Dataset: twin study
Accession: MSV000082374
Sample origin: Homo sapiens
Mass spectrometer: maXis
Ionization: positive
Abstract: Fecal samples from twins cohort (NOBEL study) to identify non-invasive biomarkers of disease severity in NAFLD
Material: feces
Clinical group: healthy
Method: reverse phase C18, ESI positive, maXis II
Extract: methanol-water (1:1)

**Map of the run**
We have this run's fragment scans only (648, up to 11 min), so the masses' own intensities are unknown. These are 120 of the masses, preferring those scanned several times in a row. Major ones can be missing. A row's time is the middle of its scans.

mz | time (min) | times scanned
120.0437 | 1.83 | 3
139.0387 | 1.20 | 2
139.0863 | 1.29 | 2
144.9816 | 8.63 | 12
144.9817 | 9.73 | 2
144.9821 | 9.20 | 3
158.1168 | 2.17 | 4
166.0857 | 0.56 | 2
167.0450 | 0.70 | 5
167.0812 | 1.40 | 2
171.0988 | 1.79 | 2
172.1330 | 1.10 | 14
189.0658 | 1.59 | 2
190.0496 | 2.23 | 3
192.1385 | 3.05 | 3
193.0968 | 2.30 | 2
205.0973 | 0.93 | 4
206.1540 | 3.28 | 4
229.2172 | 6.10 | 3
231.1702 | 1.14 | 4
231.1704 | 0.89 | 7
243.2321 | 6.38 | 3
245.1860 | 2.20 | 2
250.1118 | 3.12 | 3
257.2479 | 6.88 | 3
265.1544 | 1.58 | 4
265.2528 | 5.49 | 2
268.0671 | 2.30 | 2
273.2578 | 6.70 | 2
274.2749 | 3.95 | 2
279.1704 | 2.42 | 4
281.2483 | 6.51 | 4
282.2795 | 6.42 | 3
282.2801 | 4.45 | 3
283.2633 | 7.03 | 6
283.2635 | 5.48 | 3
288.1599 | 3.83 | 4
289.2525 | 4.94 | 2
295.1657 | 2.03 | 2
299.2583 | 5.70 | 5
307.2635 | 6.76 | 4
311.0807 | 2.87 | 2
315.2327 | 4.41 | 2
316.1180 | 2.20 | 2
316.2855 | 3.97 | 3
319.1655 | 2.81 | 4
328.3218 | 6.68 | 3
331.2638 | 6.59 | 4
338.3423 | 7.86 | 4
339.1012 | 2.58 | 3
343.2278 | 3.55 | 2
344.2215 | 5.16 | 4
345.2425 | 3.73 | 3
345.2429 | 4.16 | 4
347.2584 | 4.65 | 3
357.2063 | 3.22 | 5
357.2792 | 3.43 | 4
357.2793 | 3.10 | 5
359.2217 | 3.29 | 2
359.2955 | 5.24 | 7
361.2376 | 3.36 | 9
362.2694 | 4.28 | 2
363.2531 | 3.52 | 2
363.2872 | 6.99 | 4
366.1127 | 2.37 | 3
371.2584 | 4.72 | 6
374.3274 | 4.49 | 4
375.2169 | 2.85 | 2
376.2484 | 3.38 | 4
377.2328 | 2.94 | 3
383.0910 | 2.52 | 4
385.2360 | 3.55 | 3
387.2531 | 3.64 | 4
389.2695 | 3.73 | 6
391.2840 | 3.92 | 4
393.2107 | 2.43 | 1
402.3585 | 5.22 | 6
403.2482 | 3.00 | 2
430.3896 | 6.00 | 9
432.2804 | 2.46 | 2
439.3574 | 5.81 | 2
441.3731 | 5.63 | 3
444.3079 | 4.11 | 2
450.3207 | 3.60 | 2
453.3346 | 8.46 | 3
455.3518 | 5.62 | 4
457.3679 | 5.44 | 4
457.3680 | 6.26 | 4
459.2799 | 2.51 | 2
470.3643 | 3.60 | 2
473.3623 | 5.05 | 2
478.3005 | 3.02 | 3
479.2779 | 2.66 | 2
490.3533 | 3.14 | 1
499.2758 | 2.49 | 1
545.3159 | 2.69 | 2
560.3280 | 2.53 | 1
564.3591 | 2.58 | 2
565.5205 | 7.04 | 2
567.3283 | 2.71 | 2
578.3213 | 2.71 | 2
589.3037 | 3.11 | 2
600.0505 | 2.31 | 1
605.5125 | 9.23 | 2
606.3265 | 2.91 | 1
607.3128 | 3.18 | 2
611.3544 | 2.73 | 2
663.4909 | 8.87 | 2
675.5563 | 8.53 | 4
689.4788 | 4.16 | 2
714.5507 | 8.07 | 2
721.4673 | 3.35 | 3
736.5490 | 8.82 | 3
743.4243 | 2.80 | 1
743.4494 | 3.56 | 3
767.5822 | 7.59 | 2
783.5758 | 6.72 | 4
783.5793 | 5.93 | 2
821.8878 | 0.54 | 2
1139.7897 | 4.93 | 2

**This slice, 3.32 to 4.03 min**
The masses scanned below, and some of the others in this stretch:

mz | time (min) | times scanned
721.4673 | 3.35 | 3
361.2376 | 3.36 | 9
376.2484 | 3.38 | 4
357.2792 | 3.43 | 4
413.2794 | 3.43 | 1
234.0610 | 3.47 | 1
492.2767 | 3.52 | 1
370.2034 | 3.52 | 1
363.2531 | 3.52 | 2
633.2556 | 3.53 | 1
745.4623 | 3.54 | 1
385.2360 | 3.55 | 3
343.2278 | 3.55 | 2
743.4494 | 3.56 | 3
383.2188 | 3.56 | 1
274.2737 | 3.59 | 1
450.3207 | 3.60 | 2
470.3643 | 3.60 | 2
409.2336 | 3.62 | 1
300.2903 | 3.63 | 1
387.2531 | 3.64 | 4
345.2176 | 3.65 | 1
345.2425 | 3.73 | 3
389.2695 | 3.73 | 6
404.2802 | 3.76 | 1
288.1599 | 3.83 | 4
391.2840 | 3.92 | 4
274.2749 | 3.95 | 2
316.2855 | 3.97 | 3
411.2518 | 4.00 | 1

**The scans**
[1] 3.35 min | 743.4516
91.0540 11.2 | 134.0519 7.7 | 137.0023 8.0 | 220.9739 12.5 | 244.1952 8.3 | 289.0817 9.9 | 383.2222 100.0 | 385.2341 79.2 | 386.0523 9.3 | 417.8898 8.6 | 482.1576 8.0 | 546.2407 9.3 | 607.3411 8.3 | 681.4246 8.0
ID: Ion formula probably C44H64NaO8+. This ion alone may not settle the call.
Fragment ions:
  91.0540 C7H7+
  289.0817 C17H14NaO3+
  383.2222 C24H31O4+

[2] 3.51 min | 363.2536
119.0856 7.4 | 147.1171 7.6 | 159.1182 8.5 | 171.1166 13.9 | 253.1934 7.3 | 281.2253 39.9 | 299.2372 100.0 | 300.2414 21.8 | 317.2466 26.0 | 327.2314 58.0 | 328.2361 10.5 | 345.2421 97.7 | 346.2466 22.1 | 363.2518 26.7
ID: Ion C22H35O4+, likely [M+H]+ of C22H34O4; structure open.
Fragment ions:
  119.0856 C9H11+
  147.1171 C11H15+
  171.1166 C13H15+
  253.1934 C19H25+
  281.2253 C21H29+
  299.2372 C21H31O+ (CH2O2 + H2O lost)
  317.2466 C21H33O2+ (CH2O2 lost)
  327.2314 C22H31O2+ (2 H2O lost)
  345.2421 C22H33O3+ (H2O lost)
  363.2518 C22H35O4+ precursor

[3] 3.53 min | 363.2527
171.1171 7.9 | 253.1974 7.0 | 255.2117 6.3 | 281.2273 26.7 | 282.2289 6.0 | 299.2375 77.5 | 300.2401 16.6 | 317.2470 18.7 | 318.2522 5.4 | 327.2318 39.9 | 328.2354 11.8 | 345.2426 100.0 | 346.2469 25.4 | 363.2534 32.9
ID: Ion C22H35O4+, likely [M+H]+ of C22H34O4; structure open.
Fragment ions:
  171.1171 C13H15+
  281.2273 C21H29+
  299.2375 C21H31O+ (CH2O2 + H2O lost)
  317.2470 C21H33O2+ (CH2O2 lost)
  327.2318 C22H31O2+ (2 H2O lost)
  345.2426 C22H33O3+ (H2O lost)
  363.2534 C22H35O4+ precursor

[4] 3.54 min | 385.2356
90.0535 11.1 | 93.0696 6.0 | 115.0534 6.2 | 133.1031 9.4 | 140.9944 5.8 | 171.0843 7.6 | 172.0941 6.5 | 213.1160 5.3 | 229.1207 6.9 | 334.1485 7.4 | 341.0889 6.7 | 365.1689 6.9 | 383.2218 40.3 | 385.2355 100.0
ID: Elutes with scan 2, and together they fit one molecule, C22H34O4, as [M+H]+ there and [M+Na]+ here. Going by this scan only: Ion formula probably C24H33O4+. This scan alone may not settle the call.

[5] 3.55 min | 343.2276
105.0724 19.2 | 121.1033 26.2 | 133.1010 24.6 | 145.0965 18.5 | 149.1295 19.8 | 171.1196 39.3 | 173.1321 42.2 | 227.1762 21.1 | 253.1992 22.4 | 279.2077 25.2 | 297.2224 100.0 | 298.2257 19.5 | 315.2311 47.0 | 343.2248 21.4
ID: Mass differences fit CO to 315.2311, CH2O2 to 297.2224. Fragments with one fitting formula: 173.1321 C13H17+, 133.1010 C10H13+. Formula: undetermined. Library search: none.

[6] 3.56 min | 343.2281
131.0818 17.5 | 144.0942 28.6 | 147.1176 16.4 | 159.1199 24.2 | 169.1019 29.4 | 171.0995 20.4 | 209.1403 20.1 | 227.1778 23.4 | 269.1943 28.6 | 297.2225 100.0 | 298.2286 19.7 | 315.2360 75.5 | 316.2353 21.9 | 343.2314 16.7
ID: Mass differences fit CH2O2 to 297.2225. Formula: undetermined. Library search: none.

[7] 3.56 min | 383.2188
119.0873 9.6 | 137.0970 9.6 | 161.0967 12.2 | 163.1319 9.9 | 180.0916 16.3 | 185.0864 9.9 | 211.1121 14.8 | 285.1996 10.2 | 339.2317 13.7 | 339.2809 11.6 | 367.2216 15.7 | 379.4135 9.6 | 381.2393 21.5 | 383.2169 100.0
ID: Ion formula probably C22H32NaO4+.

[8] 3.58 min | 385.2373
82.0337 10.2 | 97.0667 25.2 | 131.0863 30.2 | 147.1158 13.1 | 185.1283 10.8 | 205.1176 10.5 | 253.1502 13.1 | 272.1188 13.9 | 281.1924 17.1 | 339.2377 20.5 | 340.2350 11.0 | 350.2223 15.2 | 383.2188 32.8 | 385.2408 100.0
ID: Appears at about the same time as scan 2, and the two masses fit one molecule, C22H34O4, as [M+H]+ there and [M+Na]+ here. Going by this scan only: Fragments with one fitting formula: 147.1158 C11H15+. Formula: undetermined. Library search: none.

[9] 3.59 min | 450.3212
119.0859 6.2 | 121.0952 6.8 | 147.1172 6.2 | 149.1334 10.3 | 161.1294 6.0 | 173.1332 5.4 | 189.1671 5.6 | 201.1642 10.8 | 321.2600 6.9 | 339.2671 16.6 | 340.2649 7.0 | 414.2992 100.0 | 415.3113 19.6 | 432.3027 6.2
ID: [M+H]+ of C26H43NO5: Glycoursodeoxycholic acid, CC(CCC(=O)NCC(=O)O)C1CCC2C3C(O)CC4CC(O)CCC4(C)C3CCC12C, or an isomer much like it. Likely class: Steroids and steroid derivatives.
Fragment ions:
  119.0859 C9H11+
  147.1172 C11H15+
  201.1642 C15H21+
  339.2671 C24H35O+
  414.2992 C26H40NO3+ (2 H2O lost)

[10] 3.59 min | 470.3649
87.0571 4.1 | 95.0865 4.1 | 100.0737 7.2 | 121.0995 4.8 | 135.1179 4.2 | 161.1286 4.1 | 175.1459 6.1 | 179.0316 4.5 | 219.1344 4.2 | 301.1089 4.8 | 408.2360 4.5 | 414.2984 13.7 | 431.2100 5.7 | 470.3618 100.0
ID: Ion formula probably C30H48NO3+. This scan alone may not settle the call.

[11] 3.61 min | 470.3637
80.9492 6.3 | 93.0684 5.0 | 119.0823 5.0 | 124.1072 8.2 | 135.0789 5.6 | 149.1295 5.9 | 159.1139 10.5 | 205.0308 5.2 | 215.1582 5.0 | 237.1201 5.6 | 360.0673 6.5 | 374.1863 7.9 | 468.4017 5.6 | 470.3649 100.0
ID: Ion formula probably C30H48NO3+. This scan alone may not settle the call.

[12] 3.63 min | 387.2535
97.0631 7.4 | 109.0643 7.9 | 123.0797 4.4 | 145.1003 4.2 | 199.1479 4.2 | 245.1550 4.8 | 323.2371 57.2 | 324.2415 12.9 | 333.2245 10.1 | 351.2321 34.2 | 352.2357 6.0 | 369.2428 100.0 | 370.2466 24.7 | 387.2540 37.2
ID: [M+H]+ of C24H34O4; a weak lead is 3,12-Dioxochol-4-en-24-oic Acid, CC(CCC(=O)O)C1CCC2C3CCC4=CC(=O)CCC4(C)C3CC(=O)C12C or something close to it. Likely class: Steroids and steroid derivatives.
Candidates for C24H34O4 [M+H]+, with the chance of each:
  3,12-Dioxochol-4-en-24-oic Acid, CC(CCC(=O)O)C1CCC2C3CCC4=CC(=O)CCC4(C)C3CC(=O)C12C, p=0.40
  CC12CCC(=O)C=C1CCC1C2CCC2(C)C1C1CCC1C2(O)CCC(=O)O, p=0.03
  something else, p=0.57
Fragment ions:
  109.0643 C7H9O+
  123.0797 C8H11O+
  145.1003 C11H13+
  199.1479 C15H19+
  323.2371 C23H31O+ (CH2O2 + H2O lost)
  351.2321 C24H31O2+ (2 H2O lost)
  369.2428 C24H33O3+ (H2O lost)
  387.2540 C24H35O4+ precursor

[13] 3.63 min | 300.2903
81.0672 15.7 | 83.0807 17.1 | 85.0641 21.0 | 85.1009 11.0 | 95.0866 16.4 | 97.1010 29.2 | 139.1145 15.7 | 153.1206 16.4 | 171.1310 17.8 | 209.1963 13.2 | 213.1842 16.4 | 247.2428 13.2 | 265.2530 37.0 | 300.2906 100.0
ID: Composition C18H38NO2+; not identified further.

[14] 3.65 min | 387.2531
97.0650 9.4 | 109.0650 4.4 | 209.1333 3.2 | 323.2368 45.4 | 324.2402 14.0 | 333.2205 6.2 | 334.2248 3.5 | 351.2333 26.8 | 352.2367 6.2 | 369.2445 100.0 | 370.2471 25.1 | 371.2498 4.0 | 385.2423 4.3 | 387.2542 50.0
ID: Composition C24H35O4+; not identified further. This scan alone may not settle the call.

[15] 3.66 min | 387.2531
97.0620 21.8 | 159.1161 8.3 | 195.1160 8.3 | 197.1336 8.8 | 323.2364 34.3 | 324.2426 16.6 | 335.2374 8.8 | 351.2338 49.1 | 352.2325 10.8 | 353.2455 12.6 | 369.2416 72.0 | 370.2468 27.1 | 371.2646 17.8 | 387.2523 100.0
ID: Composition C24H35O4+; not identified further.
Fragment ions:
  159.1161 C12H15+
  195.1160 C15H15+
  323.2364 C23H31O+ (CH2O2 + H2O lost)
  369.2416 C24H33O3+ (H2O lost)
  387.2523 C24H35O4+ precursor

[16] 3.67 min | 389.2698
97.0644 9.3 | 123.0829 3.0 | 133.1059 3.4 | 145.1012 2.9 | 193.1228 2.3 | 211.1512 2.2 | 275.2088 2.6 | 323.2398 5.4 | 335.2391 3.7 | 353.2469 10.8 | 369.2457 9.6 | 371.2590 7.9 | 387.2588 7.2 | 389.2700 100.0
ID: Ion formula probably C24H37O4+.

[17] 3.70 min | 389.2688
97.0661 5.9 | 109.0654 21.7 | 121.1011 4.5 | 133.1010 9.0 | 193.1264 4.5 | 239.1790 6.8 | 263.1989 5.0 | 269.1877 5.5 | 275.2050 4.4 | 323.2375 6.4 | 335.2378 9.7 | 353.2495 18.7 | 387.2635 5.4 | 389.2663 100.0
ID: Ion C24H37O4+, likely [M+H]+ of C24H36O4; structure open.

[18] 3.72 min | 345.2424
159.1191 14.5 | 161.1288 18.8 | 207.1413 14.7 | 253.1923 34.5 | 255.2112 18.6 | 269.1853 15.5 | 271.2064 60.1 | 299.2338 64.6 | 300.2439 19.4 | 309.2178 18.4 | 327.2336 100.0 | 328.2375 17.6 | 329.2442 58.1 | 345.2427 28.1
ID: Composition C22H33O3+; not identified further. This scan alone may not settle the call.

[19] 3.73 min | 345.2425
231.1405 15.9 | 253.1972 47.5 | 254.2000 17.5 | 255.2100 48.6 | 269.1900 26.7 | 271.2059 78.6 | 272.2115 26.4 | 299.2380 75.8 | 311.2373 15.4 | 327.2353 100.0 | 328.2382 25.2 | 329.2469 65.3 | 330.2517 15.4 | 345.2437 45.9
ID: Composition C22H33O3+; not identified further.

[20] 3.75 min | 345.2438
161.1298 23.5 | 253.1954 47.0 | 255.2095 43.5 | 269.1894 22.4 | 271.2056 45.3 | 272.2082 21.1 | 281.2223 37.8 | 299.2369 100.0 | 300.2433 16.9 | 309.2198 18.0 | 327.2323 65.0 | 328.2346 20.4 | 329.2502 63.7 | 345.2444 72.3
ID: Mass differences fit H2O to 327.2323, CH2O2 to 299.2369. Formula: undetermined. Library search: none.

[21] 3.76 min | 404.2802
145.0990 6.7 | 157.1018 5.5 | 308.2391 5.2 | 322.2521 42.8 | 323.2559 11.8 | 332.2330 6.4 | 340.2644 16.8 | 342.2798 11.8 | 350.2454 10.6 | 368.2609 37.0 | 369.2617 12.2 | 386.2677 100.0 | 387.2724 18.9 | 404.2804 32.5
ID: Composition C24H38NO4+; not identified further. Likely class: Steroids and steroid derivatives.
Fragment ions:
  322.2521 C23H32N+
  340.2644 C23H34NO+ (CH2O2 + H2O lost)
  342.2798 C23H36NO+ (CH2O3 lost)
  350.2454 C24H32NO+ (3 H2O lost)
  386.2677 C24H36NO3+ (H2O lost)
  404.2804 C24H38NO4+ precursor

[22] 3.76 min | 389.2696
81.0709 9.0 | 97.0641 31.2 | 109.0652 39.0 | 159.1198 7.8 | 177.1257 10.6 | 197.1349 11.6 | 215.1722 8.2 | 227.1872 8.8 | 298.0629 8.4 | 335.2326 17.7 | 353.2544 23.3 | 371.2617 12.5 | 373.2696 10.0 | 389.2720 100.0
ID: Fragments with one fitting formula: 109.0652 C7H9O+. Formula: undetermined. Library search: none.

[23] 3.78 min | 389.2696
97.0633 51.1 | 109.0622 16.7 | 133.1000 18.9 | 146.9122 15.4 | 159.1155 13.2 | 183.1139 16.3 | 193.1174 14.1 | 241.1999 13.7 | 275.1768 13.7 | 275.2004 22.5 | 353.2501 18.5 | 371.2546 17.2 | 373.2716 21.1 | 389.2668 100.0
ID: Ion formula probably C24H37O4+. Some main peaks are unassigned, so the spectrum may be mixed.

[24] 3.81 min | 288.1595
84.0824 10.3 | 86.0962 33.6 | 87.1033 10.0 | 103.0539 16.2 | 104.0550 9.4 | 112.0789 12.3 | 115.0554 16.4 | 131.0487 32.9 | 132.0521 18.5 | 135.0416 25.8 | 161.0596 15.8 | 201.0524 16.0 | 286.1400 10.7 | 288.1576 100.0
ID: Composition C17H22NO3+; not identified further. This scan alone may not settle the call.

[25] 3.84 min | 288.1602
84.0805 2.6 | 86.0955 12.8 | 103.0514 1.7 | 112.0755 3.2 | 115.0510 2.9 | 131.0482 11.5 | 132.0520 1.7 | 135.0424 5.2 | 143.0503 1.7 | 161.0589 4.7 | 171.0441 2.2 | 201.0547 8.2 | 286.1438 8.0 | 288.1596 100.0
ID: Ion C17H22NO3+, likely [M+H]+ of C17H21NO3; structure open. Likely class: Benzodioxoles.
Candidates for C17H21NO3 [M+H]+, with the chance of each:
  5-(1,3-benzodioxol-5-yl)-1-piperidin-1-ylpent-4-en-1-one, O=C(CCC=Cc1ccc2c(c1)OCO2)N1CCCCC1 (in silico), p=0.15
  something else, p=0.85
Fragment ions:
  84.0805 C5H10N+
  86.0955 C5H12N+
  112.0755 C6H10NO+
  131.0482 C9H7O+
  161.0589 C10H9O2+
  171.0441 C11H7O2+
  201.0547 C12H9O3+ (C5H13N lost)
  288.1596 C17H22NO3+ precursor

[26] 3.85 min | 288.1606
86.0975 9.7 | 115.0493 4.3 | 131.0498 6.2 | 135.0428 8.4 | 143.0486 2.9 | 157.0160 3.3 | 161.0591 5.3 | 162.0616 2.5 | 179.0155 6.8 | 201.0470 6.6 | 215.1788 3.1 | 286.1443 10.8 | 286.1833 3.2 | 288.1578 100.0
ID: Ion formula probably C17H22NO3+.

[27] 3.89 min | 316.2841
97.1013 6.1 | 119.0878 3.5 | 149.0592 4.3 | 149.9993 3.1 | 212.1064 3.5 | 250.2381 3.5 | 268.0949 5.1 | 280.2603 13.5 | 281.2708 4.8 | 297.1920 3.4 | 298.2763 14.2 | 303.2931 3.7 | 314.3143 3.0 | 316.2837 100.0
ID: Composition C18H38NO3+; not identified further.

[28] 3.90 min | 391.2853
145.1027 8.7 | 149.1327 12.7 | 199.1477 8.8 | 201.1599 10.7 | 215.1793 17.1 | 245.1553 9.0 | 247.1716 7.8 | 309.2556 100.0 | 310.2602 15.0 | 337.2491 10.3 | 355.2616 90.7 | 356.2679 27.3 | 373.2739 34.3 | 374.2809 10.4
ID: Formula C24H38O4, ion [M+H]+. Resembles 12-Ketolithocholic acid (CC(CCC(=O)O)C1CCC2C3CCC4CC(O)CCC4(C)C3CC(=O)C12C) but not peak for peak; possibly an isomer. (Steroids and steroid derivatives).
Fragment ions:
  149.1327 C11H17+
  199.1477 C15H19+
  215.1793 C16H23+
  309.2556 C23H33+
  355.2616 C24H35O2+ (2 H2O lost)
  373.2739 C24H37O3+ (H2O lost)
  374.2809 C24H38O3+•

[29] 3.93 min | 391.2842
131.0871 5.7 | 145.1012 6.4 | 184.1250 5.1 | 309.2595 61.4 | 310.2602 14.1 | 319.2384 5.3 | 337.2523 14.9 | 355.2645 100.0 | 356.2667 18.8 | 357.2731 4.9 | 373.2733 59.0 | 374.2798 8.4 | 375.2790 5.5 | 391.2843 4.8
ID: Composition C24H39O4+; not identified further. This scan alone may not settle the call.

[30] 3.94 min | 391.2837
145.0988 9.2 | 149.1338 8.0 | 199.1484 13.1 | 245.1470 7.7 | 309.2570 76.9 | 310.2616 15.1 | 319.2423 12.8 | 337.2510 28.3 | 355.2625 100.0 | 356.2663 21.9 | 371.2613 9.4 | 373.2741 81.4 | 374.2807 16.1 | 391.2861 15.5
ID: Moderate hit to 12-Ketolithocholic acid, CC(CCC(=O)O)C1CCC2C3CCC4CC(O)CCC4(C)C3CC(=O)C12C; C24H38O4 as [M+H]+. The formula is firmer than the structure. Class: Lipids and lipid-like molecules > Steroids and steroid derivatives.
Fragment ions:
  199.1484 C15H19+
  309.2570 C23H33+
  319.2423 C24H31+
  337.2510 C24H33O+ (3 H2O lost)
  355.2625 C24H35O2+ (2 H2O lost)
  373.2741 C24H37O3+ (H2O lost)
  374.2807 C24H38O3+•
  391.2861 C24H39O4+ precursor

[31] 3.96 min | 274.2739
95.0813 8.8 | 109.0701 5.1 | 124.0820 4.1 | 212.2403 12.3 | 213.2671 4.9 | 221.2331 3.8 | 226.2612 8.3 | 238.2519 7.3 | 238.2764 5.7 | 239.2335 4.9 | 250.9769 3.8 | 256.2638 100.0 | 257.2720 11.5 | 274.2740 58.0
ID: Ion C16H36NO2+, likely [M+H]+ of C16H35NO2; structure open.
Fragment ions:
  238.2519 C16H32N+ (2 H2O lost)
  256.2638 C16H34NO+ (H2O lost)
  274.2740 C16H36NO2+ precursor

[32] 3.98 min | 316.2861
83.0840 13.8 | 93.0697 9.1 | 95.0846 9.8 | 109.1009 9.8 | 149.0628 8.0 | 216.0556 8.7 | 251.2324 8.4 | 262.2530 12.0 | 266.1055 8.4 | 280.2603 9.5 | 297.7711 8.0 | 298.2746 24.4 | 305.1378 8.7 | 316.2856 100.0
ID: Ion formula probably C18H38NO3+. This scan alone may not settle the call.

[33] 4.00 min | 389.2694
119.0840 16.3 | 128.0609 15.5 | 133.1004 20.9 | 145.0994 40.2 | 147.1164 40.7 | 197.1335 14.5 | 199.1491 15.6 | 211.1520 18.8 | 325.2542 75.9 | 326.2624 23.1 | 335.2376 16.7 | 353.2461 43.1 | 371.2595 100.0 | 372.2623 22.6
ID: Composition C24H37O4+; not identified further. This scan alone may not settle the call.

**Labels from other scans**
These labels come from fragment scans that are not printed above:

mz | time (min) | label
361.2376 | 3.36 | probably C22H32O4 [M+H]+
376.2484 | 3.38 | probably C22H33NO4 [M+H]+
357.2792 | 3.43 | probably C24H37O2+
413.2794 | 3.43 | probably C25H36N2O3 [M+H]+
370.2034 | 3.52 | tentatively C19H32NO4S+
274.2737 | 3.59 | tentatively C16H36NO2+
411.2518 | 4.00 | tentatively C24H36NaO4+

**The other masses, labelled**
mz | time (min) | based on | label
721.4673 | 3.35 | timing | probably [2M+H]+ of the molecule that gives 361.2376 (C22H32O4)
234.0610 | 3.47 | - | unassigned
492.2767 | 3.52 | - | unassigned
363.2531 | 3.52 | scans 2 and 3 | probably C22H34O4 [M+H]+
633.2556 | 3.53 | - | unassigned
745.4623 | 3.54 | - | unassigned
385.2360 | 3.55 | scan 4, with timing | tentatively C24H33O4+, though it may just be [M+Na]+ of the molecule that gives 363.2531 (C22H34O4)
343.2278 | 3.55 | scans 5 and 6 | unassigned
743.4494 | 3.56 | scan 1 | tentatively C44H64NaO8+
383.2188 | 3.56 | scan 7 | tentatively C22H32NaO4+
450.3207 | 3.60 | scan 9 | Glycoursodeoxycholic acid or an isomer, C26H43NO5 [M+H]+
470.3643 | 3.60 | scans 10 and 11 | tentatively C30H48NO3+
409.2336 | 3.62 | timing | probably [M+Na]+ of the molecule that gives 387.2531 (tentatively 3,12-Dioxochol-4-en-24-oic Acid or an isomer)
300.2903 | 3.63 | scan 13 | probably C18H38NO2+
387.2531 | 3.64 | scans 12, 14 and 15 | tentatively 3,12-Dioxochol-4-en-24-oic Acid or an isomer, C24H34O4 [M+H]+
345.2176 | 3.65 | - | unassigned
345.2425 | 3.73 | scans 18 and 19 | probably C22H33O3+
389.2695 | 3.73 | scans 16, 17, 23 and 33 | probably C24H36O4 [M+H]+
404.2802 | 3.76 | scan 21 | C24H38NO4+
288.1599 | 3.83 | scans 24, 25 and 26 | probably C17H21NO3 [M+H]+
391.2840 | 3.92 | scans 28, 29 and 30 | tentatively 12-Ketolithocholic acid or an isomer, C24H38O4 [M+H]+
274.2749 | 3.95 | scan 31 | probably C16H35NO2 [M+H]+
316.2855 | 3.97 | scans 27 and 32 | probably C18H38NO3+

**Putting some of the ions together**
- At 3.36 min, 2 masses probably come from one molecule, C22H32O4: 361.2376 [M+H]+ and 721.4673 [2M+H]+.
- At 3.64 min, 2 masses probably come from one molecule, tentatively 3,12-Dioxochol-4-en-24-oic Acid or an isomer (C24H34O4): 387.2531 [M+H]+ and 409.2336 [M+Na]+.